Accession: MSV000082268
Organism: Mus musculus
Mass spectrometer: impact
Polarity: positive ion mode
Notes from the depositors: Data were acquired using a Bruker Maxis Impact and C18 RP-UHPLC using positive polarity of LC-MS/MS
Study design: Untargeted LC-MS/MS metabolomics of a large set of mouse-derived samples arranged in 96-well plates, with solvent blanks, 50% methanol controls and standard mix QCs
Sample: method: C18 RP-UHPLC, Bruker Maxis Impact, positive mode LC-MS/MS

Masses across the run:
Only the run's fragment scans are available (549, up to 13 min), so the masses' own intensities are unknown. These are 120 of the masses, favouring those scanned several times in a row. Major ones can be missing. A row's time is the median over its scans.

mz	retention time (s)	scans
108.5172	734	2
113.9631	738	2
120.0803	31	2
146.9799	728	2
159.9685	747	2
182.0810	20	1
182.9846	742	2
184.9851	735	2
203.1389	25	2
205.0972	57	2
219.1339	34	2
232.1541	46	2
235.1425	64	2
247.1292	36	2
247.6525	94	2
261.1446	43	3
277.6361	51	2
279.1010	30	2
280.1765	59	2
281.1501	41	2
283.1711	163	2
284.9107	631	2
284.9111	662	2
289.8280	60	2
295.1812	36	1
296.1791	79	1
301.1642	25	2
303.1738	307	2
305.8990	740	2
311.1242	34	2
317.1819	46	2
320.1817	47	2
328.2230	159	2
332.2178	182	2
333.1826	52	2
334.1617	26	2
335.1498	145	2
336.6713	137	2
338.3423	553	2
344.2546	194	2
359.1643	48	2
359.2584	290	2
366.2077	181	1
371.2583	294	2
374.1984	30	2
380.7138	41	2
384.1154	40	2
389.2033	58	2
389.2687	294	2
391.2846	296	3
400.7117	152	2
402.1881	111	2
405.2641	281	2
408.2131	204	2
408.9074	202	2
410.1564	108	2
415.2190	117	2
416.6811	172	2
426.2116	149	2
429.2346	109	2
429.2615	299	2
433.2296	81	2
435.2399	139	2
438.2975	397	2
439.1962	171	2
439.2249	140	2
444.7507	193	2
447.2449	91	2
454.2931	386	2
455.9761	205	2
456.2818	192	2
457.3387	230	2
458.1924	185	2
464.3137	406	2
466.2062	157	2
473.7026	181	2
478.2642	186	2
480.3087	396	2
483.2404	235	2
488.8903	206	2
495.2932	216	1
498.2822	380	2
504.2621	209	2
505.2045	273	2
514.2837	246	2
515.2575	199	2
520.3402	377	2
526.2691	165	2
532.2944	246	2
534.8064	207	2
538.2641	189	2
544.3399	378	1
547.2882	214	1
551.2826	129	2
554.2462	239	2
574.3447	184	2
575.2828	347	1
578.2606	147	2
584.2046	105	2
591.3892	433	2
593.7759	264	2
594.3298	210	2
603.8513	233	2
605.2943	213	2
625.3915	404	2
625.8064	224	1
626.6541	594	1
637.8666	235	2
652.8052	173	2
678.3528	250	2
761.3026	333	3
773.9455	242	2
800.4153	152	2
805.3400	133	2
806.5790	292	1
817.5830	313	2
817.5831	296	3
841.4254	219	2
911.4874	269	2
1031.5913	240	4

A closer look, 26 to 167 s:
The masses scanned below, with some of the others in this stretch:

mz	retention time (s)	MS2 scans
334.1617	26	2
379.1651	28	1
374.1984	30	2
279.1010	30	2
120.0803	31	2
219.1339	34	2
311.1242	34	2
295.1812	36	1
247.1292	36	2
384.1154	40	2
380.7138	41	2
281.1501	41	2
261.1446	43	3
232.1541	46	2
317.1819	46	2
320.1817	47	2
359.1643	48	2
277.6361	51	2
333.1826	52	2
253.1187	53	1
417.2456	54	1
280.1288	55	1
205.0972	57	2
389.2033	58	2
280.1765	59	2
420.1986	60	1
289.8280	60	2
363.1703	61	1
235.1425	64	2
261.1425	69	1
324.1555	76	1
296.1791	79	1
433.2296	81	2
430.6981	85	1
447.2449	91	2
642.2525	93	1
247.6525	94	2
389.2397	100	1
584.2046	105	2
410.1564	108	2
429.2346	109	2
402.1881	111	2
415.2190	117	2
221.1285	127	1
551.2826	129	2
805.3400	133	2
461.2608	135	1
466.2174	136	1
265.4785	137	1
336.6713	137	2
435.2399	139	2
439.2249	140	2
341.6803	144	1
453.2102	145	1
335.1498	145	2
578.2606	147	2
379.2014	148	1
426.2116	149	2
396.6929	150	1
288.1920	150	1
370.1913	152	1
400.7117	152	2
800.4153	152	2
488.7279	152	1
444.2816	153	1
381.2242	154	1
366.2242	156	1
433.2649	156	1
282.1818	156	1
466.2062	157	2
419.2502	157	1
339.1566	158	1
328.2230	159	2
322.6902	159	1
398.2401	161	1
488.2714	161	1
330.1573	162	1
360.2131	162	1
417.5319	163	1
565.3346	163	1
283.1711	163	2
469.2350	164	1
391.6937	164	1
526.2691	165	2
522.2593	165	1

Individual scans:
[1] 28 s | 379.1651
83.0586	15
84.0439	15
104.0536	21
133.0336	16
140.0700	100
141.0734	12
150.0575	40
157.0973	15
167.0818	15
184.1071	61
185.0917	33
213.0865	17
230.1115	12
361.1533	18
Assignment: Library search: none. Formula: undetermined. Mass differences fit H2O to 361.1533. Small ions: 140.0700 C7H10NO2+, 84.0439 C4H6NO+. Often a marker: 84.0439 (glutamate or glutamine fragment); isomers are possible.

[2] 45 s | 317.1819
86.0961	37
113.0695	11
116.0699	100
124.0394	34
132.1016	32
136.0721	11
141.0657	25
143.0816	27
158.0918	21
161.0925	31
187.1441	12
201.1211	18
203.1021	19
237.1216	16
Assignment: Likely formula C13H24N4O5 ([M+H]+, ion C13H25N4O5+). Confidence 0.96.
Annotated peaks:
  237.1216 C12H17N2O3+
  203.1021 C8H15N2O4+
  187.1441 C9H19N2O2+
  161.0925 C6H13N2O3+
  158.0918 C6H12N3O2+
  143.0816 C6H11N2O2+
  141.0657 C6H9N2O2+
  136.0721 C3H10N3O3+
  132.1016 C6H14NO2+
  124.0394 C6H6NO2+
  116.0699 C5H10NO2+
  86.0961 C5H12N+

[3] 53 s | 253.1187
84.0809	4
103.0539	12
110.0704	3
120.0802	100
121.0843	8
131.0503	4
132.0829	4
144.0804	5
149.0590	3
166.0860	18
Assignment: [M+H]+ of C12H16N2O4; a weak lead is Ser-phe, NC(CO)C(=O)NC(Cc1ccccc1)C(=O)O or something close to it. Confidence 0.68.
Annotated peaks:
  166.0860 C9H12NO2+ (C3H5NO2 lost)
  144.0804 C10H10N+
  103.0539 C8H7+
  84.0809 C5H10N+

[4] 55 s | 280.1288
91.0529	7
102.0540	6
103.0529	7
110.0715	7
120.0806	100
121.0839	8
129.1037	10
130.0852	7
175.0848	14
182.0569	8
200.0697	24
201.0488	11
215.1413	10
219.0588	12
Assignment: Likely asparaginyl-phenylalanine, NC(=O)CC(N)C(=O)NC(Cc1ccccc1)C(=O)O or a close isomer (C13H17N3O4, [M+H]+). Confidence 0.77.
Annotated peaks:
  200.0697 C12H10NO2+
  130.0852 C6H12NO2+
  110.0715 C5H8N3+
  103.0529 C8H7+
  102.0540 C4H8NO2+
Structure candidates for C13H17N3O4 [M+H]+, most likely first:
  asparaginyl-phenylalanine, NC(=O)CC(N)C(=O)NC(Cc1ccccc1)C(=O)O, p=34%
  none of these, p=66%

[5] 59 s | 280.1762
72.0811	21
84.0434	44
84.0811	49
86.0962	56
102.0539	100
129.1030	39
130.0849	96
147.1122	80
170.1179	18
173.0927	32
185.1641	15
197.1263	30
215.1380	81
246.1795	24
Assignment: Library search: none. Formula: undetermined. Small ions: 147.1122 C6H15N2O2+, 86.0962 C5H12N+. Often a marker: 86.0962 (leucine or isoleucine immonium); isomers are possible.

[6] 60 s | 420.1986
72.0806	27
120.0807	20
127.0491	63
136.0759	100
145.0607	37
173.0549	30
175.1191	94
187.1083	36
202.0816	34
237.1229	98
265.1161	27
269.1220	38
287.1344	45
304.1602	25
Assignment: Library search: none. Formula: undetermined. Small ions: 173.0549 C6H9N2O4+, 145.0607 C5H9N2O3+, 72.0806 C4H10N+.

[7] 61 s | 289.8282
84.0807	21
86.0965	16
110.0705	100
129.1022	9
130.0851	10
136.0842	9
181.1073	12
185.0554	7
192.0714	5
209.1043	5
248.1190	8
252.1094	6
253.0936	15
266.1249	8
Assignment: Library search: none. Formula: undetermined. Small ions: 86.0965 C5H12N+, 84.0807 C5H10N+. Often a marker: 86.0965 (leucine or isoleucine immonium), 84.0807 (lysine or pipecolate immonium); isomers are possible.

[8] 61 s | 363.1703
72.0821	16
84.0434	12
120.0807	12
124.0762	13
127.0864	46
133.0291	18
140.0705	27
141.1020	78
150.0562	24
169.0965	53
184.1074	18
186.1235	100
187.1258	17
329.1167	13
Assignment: [M+H]+ of C14H26N4O5S; a weak lead is Asn-Val-Met, CSCCC(NC(=O)C(NC(=O)C(N)CC(N)=O)C(C)C)C(=O)O or something close to it. Confidence 0.55.
Annotated peaks:
  186.1235 C8H16N3O2+
  184.1074 C8H14N3O2+
  169.0965 C8H13N2O2+
  141.1020 C7H13N2O+
  140.0705 C7H10NO2+
  127.0864 C6H11N2O+
  124.0762 C7H10NO+
  84.0434 C4H6NO+

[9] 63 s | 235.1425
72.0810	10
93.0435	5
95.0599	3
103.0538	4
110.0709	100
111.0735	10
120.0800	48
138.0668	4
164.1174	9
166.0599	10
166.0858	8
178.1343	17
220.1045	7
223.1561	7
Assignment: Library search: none. Formula: undetermined. Small ions: 166.0858 C9H12NO2+, 164.1174 C9H14N3+, 72.0810 C4H10N+.

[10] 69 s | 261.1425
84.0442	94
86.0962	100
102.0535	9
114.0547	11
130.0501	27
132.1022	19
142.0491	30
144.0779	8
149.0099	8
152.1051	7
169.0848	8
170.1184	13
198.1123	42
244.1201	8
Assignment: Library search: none. Formula: undetermined. Small ions: 142.0491 C6H8NO3+, 114.0547 C5H8NO2+, 86.0962 C5H12N+, 84.0442 C4H6NO+. Often a marker: 86.0962 (leucine or isoleucine immonium), 84.0442 (glutamate or glutamine fragment); isomers are possible.

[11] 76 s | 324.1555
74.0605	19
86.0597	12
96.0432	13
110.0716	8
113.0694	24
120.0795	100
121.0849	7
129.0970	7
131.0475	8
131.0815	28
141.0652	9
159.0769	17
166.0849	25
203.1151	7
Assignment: Likely Gly-Thr-Phe, CC(O)C(NC(=O)CN)C(=O)NC(Cc1ccccc1)C(=O)O or a close isomer (C15H21N3O5, [M+H]+). Confidence 0.74.
Annotated peaks:
  166.0849 C9H12NO2+
  141.0652 C6H9N2O2+
  131.0815 C5H11N2O2+
  110.0716 C5H8N3+
  96.0432 C5H6NO+
  86.0597 C4H8NO+
  74.0605 C3H8NO+

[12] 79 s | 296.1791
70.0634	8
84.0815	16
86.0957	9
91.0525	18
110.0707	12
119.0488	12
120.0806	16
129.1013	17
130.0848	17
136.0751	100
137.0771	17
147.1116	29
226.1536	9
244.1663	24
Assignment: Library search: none. Formula: undetermined. Small ions: 136.0751 C8H10NO+, 110.0707 C5H8N3+, 86.0957 C5H12N+. Often a marker: 136.0751 (tyrosine immonium); isomers are possible.

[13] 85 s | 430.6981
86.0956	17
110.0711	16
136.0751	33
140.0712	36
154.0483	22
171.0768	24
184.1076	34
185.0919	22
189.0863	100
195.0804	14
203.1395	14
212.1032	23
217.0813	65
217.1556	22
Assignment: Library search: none. Formula: undetermined. Small ions: 136.0751 C8H10NO+, 110.0711 C5H8N3+, 86.0956 C5H12N+. Often a marker: 136.0751 (tyrosine immonium), 110.0711 (histidine immonium), 86.0956 (leucine or isoleucine immonium); isomers are possible.

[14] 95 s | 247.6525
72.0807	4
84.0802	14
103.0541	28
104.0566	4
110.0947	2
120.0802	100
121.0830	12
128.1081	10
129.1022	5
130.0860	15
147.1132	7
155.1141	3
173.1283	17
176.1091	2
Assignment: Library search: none. Formula: undetermined.

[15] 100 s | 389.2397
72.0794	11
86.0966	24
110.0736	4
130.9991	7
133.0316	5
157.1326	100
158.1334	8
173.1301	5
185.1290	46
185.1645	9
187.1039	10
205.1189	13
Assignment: Likely formula C17H32N4O6 ([M+H]+, ion C17H33N4O6+). This scan alone may not settle the call. Confidence 0.88.
Annotated peaks:
  185.1645 C10H21N2O+
  157.1326 C8H17N2O+
  86.0966 C5H12N+

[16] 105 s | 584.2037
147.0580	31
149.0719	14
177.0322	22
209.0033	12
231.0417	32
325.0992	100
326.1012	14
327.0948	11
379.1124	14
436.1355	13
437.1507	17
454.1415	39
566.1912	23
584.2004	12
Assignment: Tentative composition C21H38N5O10S2+. Confidence 0.52.
Annotated peaks:
  584.2004 precursor
  566.1912 C21H36N5O9S2+ (H2O lost)
  454.1415 C15H28N5O7S2+
  147.0580 C5H11N2OS+

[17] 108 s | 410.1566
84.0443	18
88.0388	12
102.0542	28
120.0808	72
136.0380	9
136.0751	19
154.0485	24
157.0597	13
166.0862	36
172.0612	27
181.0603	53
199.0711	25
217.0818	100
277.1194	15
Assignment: [M+H]+ of C18H23N3O8; a weak lead is Asp-Glu-Phe, NC(CC(=O)O)C(=O)NC(CCC(=O)O)C(=O)NC(Cc1ccccc1)C(=O)O or something close to it. Confidence 0.68.
Annotated peaks:
  277.1194 C17H15N3O+•
  217.0818 C8H13N2O5+
  199.0711 C8H11N2O4+
  181.0603 C8H9N2O3+
  166.0862 C9H12NO2+
  157.0597 C6H9N2O3+
  154.0485 C7H8NO3+
  136.0751 C8H10NO+
  136.0380 C7H6NO2+
  102.0542 C4H8NO2+
  88.0388 C3H6NO2+
  84.0443 C4H6NO+

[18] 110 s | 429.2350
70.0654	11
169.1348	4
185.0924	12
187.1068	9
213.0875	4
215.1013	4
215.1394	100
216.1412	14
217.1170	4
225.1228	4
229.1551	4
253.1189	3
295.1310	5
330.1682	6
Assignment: The ion is C19H33N4O7+. This scan alone may not settle the call.

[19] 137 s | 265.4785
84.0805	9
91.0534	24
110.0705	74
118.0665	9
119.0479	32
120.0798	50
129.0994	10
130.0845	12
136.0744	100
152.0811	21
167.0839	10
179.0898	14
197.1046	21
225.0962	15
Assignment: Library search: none. Formula: undetermined.

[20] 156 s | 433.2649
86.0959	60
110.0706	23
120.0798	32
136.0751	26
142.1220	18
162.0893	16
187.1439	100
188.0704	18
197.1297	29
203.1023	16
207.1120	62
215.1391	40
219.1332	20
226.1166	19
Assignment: Likely formula C19H36N4O7 ([M+H]+, ion C19H37N4O7+). Confidence 0.88.
Annotated peaks:
  219.1332 C9H19N2O4+
  215.1391 C10H19N2O3+
  207.1120 C11H15N2O2+
  203.1023 C8H15N2O4+
  188.0704 C11H10NO2+
  187.1439 C9H19N2O2+
  162.0893 C8H10N4+•
  142.1220 C8H16NO+
  136.0751 C8H10NO+
  110.0706 C5H8N3+
  86.0959 C5H12N+

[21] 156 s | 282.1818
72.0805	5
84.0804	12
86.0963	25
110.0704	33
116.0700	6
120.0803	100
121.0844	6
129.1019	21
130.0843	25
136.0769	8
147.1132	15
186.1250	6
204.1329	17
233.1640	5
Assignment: Likely Phenylalanylvaline, CC(C)C(NC(=O)C(N)Cc1ccccc1)C(=O)O or a close isomer (C14H20N2O3, [M+NH4]+). Confidence 0.73.
Annotated peaks:
  204.1329 C8H18N3O3+ (C6H6 lost)
  147.1132 C6H15N2O2+
  116.0700 C5H10NO2+
  110.0704 C5H8N3+
  86.0963 C5H12N+
  84.0804 C5H10N+
  72.0805 C4H10N+

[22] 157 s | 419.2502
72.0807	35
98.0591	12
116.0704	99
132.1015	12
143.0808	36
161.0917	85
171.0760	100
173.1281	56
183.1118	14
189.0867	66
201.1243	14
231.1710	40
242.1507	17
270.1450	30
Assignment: [M+H]+ of C18H34N4O7; a weak lead is CC(C)CC(NC(=O)C(NC(=O)C(NC(=O)C(N)CO)C(C)O)C(C)C)C(=O)O or something close to it. Confidence 0.51. Class: Carboxylic acids and derivatives.
Annotated peaks:
  270.1450 C14H22O5+•
  201.1243 C12H15N3+•
  189.0867 C7H13N2O4+
  183.1118 C9H15N2O2+
  173.1281 C8H17N2O2+
  171.0760 C7H11N2O3+
  161.0917 C6H13N2O3+
  143.0808 C6H11N2O2+
  132.1015 C6H14NO2+
  116.0704 C5H10NO2+
  98.0591 C5H8NO+
  72.0807 C4H10N+
Structure candidates for C18H34N4O7 [M+H]+, most likely first:
  CC(C)CC(NC(=O)C(NC(=O)C(NC(=O)C(N)CO)C(C)O)C(C)C)C(=O)O, p=22%
  CCC(C)C(NC(=O)C(NC(=O)C(NC(=O)C(N)CO)C(C)O)C(C)C)C(=O)O (in silico), p=4%
  none of these, p=74%

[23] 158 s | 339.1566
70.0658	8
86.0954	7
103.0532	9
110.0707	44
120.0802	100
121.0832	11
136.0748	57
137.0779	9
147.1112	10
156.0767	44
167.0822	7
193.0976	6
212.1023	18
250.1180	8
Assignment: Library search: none. Formula: undetermined. Small ions: 136.0748 C8H10NO+, 110.0707 C5H8N3+. Often a marker: 136.0748 (tyrosine immonium), 110.0707 (histidine immonium); isomers are possible.

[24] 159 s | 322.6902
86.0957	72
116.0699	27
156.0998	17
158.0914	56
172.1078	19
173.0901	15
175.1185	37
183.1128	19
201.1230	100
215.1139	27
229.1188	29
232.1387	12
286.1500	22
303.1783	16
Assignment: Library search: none. Formula: undetermined. Small ions: 116.0699 C5H10NO2+, 86.0957 C5H12N+. Often a marker: 86.0957 (leucine or isoleucine immonium); isomers are possible.

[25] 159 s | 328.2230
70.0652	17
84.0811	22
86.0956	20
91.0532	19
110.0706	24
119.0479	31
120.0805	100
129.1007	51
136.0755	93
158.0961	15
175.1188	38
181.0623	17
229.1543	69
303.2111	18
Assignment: Likely formula C16H29N3O4 ([M+H]+, ion C16H30N3O4+). Confidence 0.95.
Annotated peaks:
  229.1543 C11H21N2O3+ (C5H9NO lost)
  158.0961 C11H12N+
  136.0755 C8H10NO+
  119.0479 C8H7O+
  110.0706 C5H8N3+
  91.0532 C7H7+
  86.0956 C5H12N+
  84.0811 C5H10N+
  70.0652 C4H8N+
Structure candidates for C16H29N3O4 [M+H]+, most likely first:
  Diprotin B, CC(C)CC(NC(=O)C1CCCN1C(=O)C(N)C(C)C)C(=O)O, p=15%
  CCC(C)C(NC(=O)C1CCCN1C(=O)C(N)C(C)C)C(=O)O, p=11%
  none of these, p=74%

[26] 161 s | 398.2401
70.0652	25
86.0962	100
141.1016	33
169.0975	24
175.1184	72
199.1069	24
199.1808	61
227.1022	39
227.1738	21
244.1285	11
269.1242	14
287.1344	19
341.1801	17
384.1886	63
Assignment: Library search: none. Formula: undetermined. Small ions: 141.1016 C7H13N2O+, 86.0962 C5H12N+, 70.0652 C4H8N+. Often a marker: 86.0962 (leucine or isoleucine immonium), 70.0652 (proline immonium); isomers are possible.

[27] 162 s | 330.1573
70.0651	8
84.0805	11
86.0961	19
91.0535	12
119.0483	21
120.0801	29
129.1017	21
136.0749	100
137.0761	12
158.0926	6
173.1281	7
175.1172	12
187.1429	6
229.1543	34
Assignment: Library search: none. Formula: undetermined. Small ions: 173.1281 C8H17N2O2+, 136.0749 C8H10NO+, 91.0535 C7H7+, 86.0961 C5H12N+, 84.0805 C5H10N+, 70.0651 C4H8N+. Often a marker: 136.0749 (tyrosine immonium), 86.0961 (leucine or isoleucine immonium); isomers are possible.

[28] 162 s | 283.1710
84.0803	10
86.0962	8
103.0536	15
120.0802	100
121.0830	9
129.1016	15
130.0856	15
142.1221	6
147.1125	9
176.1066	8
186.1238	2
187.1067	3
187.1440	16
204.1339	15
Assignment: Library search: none. Formula: undetermined.

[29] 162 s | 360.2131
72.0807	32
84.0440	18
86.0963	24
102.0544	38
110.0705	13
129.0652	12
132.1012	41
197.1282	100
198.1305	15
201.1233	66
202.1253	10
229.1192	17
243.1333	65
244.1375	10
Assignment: Likely formula C16H29N3O6 ([M+H]+, ion C16H30N3O6+). Confidence 0.99.
Annotated peaks:
  243.1333 C11H19N2O4+
  229.1192 C13H15N3O+•
  201.1233 C9H17N2O3+
  197.1282 C10H17N2O2+
  132.1012 C6H14NO2+
  129.0652 C5H9N2O2+
  110.0705 C5H8N3+
  102.0544 C4H8NO2+
  86.0963 C5H12N+
  84.0440 C4H6NO+
  72.0807 C4H10N+
Structure candidates for C16H29N3O6 [M+H]+, most likely first:
  Val-Glu-Leu, CC(C)CC(NC(=O)C(CCC(=O)O)NC(=O)C(N)C(C)C)C(=O)O, p=11%
  Glu-Leu-Val, CC(C)CC(NC(=O)C(N)CCC(=O)O)C(=O)NC(C(=O)O)C(C)C, p=6%
  Val-Glu-Ile, CCC(C)C(NC(=O)C(CCC(=O)O)NC(=O)C(N)C(C)C)C(=O)O, p=6%
  Glu-Val-Leu, CC(C)CC(NC(=O)C(NC(=O)C(N)CCC(=O)O)C(C)C)C(=O)O, p=4%
  Glu-Ile-Val, CCC(C)C(NC(=O)C(N)CCC(=O)O)C(=O)NC(C(=O)O)C(C)C, p=3%
  none of these, p=70%

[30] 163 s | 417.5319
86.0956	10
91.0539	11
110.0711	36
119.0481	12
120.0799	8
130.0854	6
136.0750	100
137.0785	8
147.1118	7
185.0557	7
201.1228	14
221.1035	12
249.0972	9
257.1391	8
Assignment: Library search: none. Formula: undetermined. Small ions: 147.1118 C6H15N2O2+, 136.0750 C8H10NO+, 130.0854 C6H12NO2+, 110.0711 C5H8N3+, 91.0539 C7H7+, 86.0956 C5H12N+. Often a marker: 136.0750 (tyrosine immonium), 110.0711 (histidine immonium); isomers are possible.

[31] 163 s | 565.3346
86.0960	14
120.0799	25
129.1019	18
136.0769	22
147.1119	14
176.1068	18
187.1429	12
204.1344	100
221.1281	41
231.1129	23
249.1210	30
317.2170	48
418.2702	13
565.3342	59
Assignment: Likely formula C27H44N6O7 ([M+H]+, ion C27H45N6O7+). Confidence 0.99.
Annotated peaks:
  565.3342 precursor
  317.2170 C14H29N4O4+
  249.1210 C11H15N5O2+•
  231.1129 C13H15N2O2+
  221.1281 C12H17N2O2+
  204.1344 C8H18N3O3+
  187.1429 C9H19N2O2+
  176.1068 C11H14NO+
  147.1119 C6H15N2O2+
  86.0960 C5H12N+
Structure candidates for C27H44N6O7 [M+H]+, most likely first:
  CC(C)CC(NC(=O)C(NC(=O)C(N)Cc1ccccc1)C(C)O)C(=O)NCC(=O)NC(CCCCN)C(=O)O (in silico), p=13%
  CCC(C)C(NC(=O)C(NC(=O)C(N)Cc1ccccc1)C(C)O)C(=O)NCC(=O)NC(CCCCN)C(=O)O (in silico), p=6%
  none of these, p=81%

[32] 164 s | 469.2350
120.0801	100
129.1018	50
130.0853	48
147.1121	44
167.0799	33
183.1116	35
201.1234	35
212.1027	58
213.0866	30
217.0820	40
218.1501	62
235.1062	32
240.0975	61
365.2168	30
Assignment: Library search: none. Formula: undetermined. Small ions: 147.1121 C6H15N2O2+, 130.0853 C6H12NO2+.

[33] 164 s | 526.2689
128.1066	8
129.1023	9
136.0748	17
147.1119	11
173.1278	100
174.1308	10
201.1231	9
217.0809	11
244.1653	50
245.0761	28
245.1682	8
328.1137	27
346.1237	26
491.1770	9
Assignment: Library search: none. Formula: undetermined. Small ions: 173.1278 C8H17N2O2+, 147.1119 C6H15N2O2+, 136.0748 C8H10NO+, 128.1066 C7H14NO+. Often a marker: 136.0748 (tyrosine immonium); isomers are possible.

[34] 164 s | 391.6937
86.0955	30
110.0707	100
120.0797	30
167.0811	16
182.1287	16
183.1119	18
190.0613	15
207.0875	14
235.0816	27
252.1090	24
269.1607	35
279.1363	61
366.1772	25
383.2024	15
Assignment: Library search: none. Formula: undetermined. Small ions: 167.0811 C8H11N2O2+, 110.0707 C5H8N3+, 86.0955 C5H12N+. Often a marker: 110.0707 (histidine immonium), 86.0955 (leucine or isoleucine immonium); isomers are possible.

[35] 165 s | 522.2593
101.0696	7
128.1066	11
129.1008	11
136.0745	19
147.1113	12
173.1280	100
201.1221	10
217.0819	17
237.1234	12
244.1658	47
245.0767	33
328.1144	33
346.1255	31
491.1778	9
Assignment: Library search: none. Formula: undetermined. Small ions: 173.1280 C8H17N2O2+, 128.1066 C7H14NO+.

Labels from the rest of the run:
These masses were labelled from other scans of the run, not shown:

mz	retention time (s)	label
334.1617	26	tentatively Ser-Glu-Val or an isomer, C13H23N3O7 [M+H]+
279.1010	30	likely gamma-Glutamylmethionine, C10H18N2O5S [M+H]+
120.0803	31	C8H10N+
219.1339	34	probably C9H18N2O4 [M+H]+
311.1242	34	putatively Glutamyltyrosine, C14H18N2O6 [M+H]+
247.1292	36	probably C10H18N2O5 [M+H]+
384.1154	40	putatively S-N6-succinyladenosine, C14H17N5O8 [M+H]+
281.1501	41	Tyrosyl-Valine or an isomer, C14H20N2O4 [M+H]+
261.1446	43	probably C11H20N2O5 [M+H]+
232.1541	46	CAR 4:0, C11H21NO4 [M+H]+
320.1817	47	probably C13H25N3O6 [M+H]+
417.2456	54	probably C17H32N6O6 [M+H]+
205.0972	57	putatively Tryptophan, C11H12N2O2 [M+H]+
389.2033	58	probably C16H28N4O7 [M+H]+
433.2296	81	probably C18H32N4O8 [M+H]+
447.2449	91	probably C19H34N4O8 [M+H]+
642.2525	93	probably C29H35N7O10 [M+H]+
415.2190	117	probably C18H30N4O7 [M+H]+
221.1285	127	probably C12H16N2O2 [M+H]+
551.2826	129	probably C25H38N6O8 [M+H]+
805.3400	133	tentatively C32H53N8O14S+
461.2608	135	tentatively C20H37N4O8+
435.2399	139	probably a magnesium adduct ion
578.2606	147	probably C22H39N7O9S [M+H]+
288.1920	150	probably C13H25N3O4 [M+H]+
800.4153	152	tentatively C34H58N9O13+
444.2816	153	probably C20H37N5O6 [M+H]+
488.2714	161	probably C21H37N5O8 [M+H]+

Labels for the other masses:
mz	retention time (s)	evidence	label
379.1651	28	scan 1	no label
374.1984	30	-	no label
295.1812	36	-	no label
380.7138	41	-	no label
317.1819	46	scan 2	probably C13H24N4O5 [M+H]+
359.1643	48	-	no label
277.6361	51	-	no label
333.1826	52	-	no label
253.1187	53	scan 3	tentatively Ser-phe or an isomer, C12H16N2O4 [M+H]+
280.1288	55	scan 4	likely asparaginyl-phenylalanine or an isomer, C13H17N3O4 [M+H]+
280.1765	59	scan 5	no label
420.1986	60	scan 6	no label
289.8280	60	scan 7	no label
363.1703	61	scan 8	tentatively Asn-Val-Met or an isomer, C14H26N4O5S [M+H]+
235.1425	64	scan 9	no label
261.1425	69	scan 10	no label
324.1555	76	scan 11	likely Gly-Thr-Phe or an isomer, C15H21N3O5 [M+H]+
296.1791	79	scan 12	no label
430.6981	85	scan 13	no label
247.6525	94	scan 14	no label
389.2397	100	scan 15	probably C17H32N4O6 [M+H]+
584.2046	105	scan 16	tentatively C21H38N5O10S2+
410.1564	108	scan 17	tentatively Asp-Glu-Phe or an isomer, C18H23N3O8 [M+H]+
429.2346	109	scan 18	probably C19H33N4O7+
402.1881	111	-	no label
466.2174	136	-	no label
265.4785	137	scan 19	no label
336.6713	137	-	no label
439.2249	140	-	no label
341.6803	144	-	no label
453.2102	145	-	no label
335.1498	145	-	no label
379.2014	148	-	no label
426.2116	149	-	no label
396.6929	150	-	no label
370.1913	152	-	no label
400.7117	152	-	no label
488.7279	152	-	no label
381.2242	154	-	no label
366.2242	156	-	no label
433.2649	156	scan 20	probably C19H36N4O7 [M+H]+
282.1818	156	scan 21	likely Phenylalanylvaline or an isomer, C14H20N2O3 [M+NH4]+
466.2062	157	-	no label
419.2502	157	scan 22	tentatively CC(C)CC(NC(=O)C(NC(=O)C(NC(=O)C(N)CO)C(C)O)C(C)C)C(=O)O or an isomer, C18H34N4O7 [M+H]+
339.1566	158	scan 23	no label
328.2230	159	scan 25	probably C16H29N3O4 [M+H]+
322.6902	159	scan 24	no label
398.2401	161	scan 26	no label
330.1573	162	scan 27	no label
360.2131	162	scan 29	probably C16H29N3O6 [M+H]+
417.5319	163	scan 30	no label
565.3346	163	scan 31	probably C27H44N6O7 [M+H]+
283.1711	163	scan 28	no label
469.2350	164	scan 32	no label
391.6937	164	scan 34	no label
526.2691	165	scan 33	no label
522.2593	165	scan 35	no label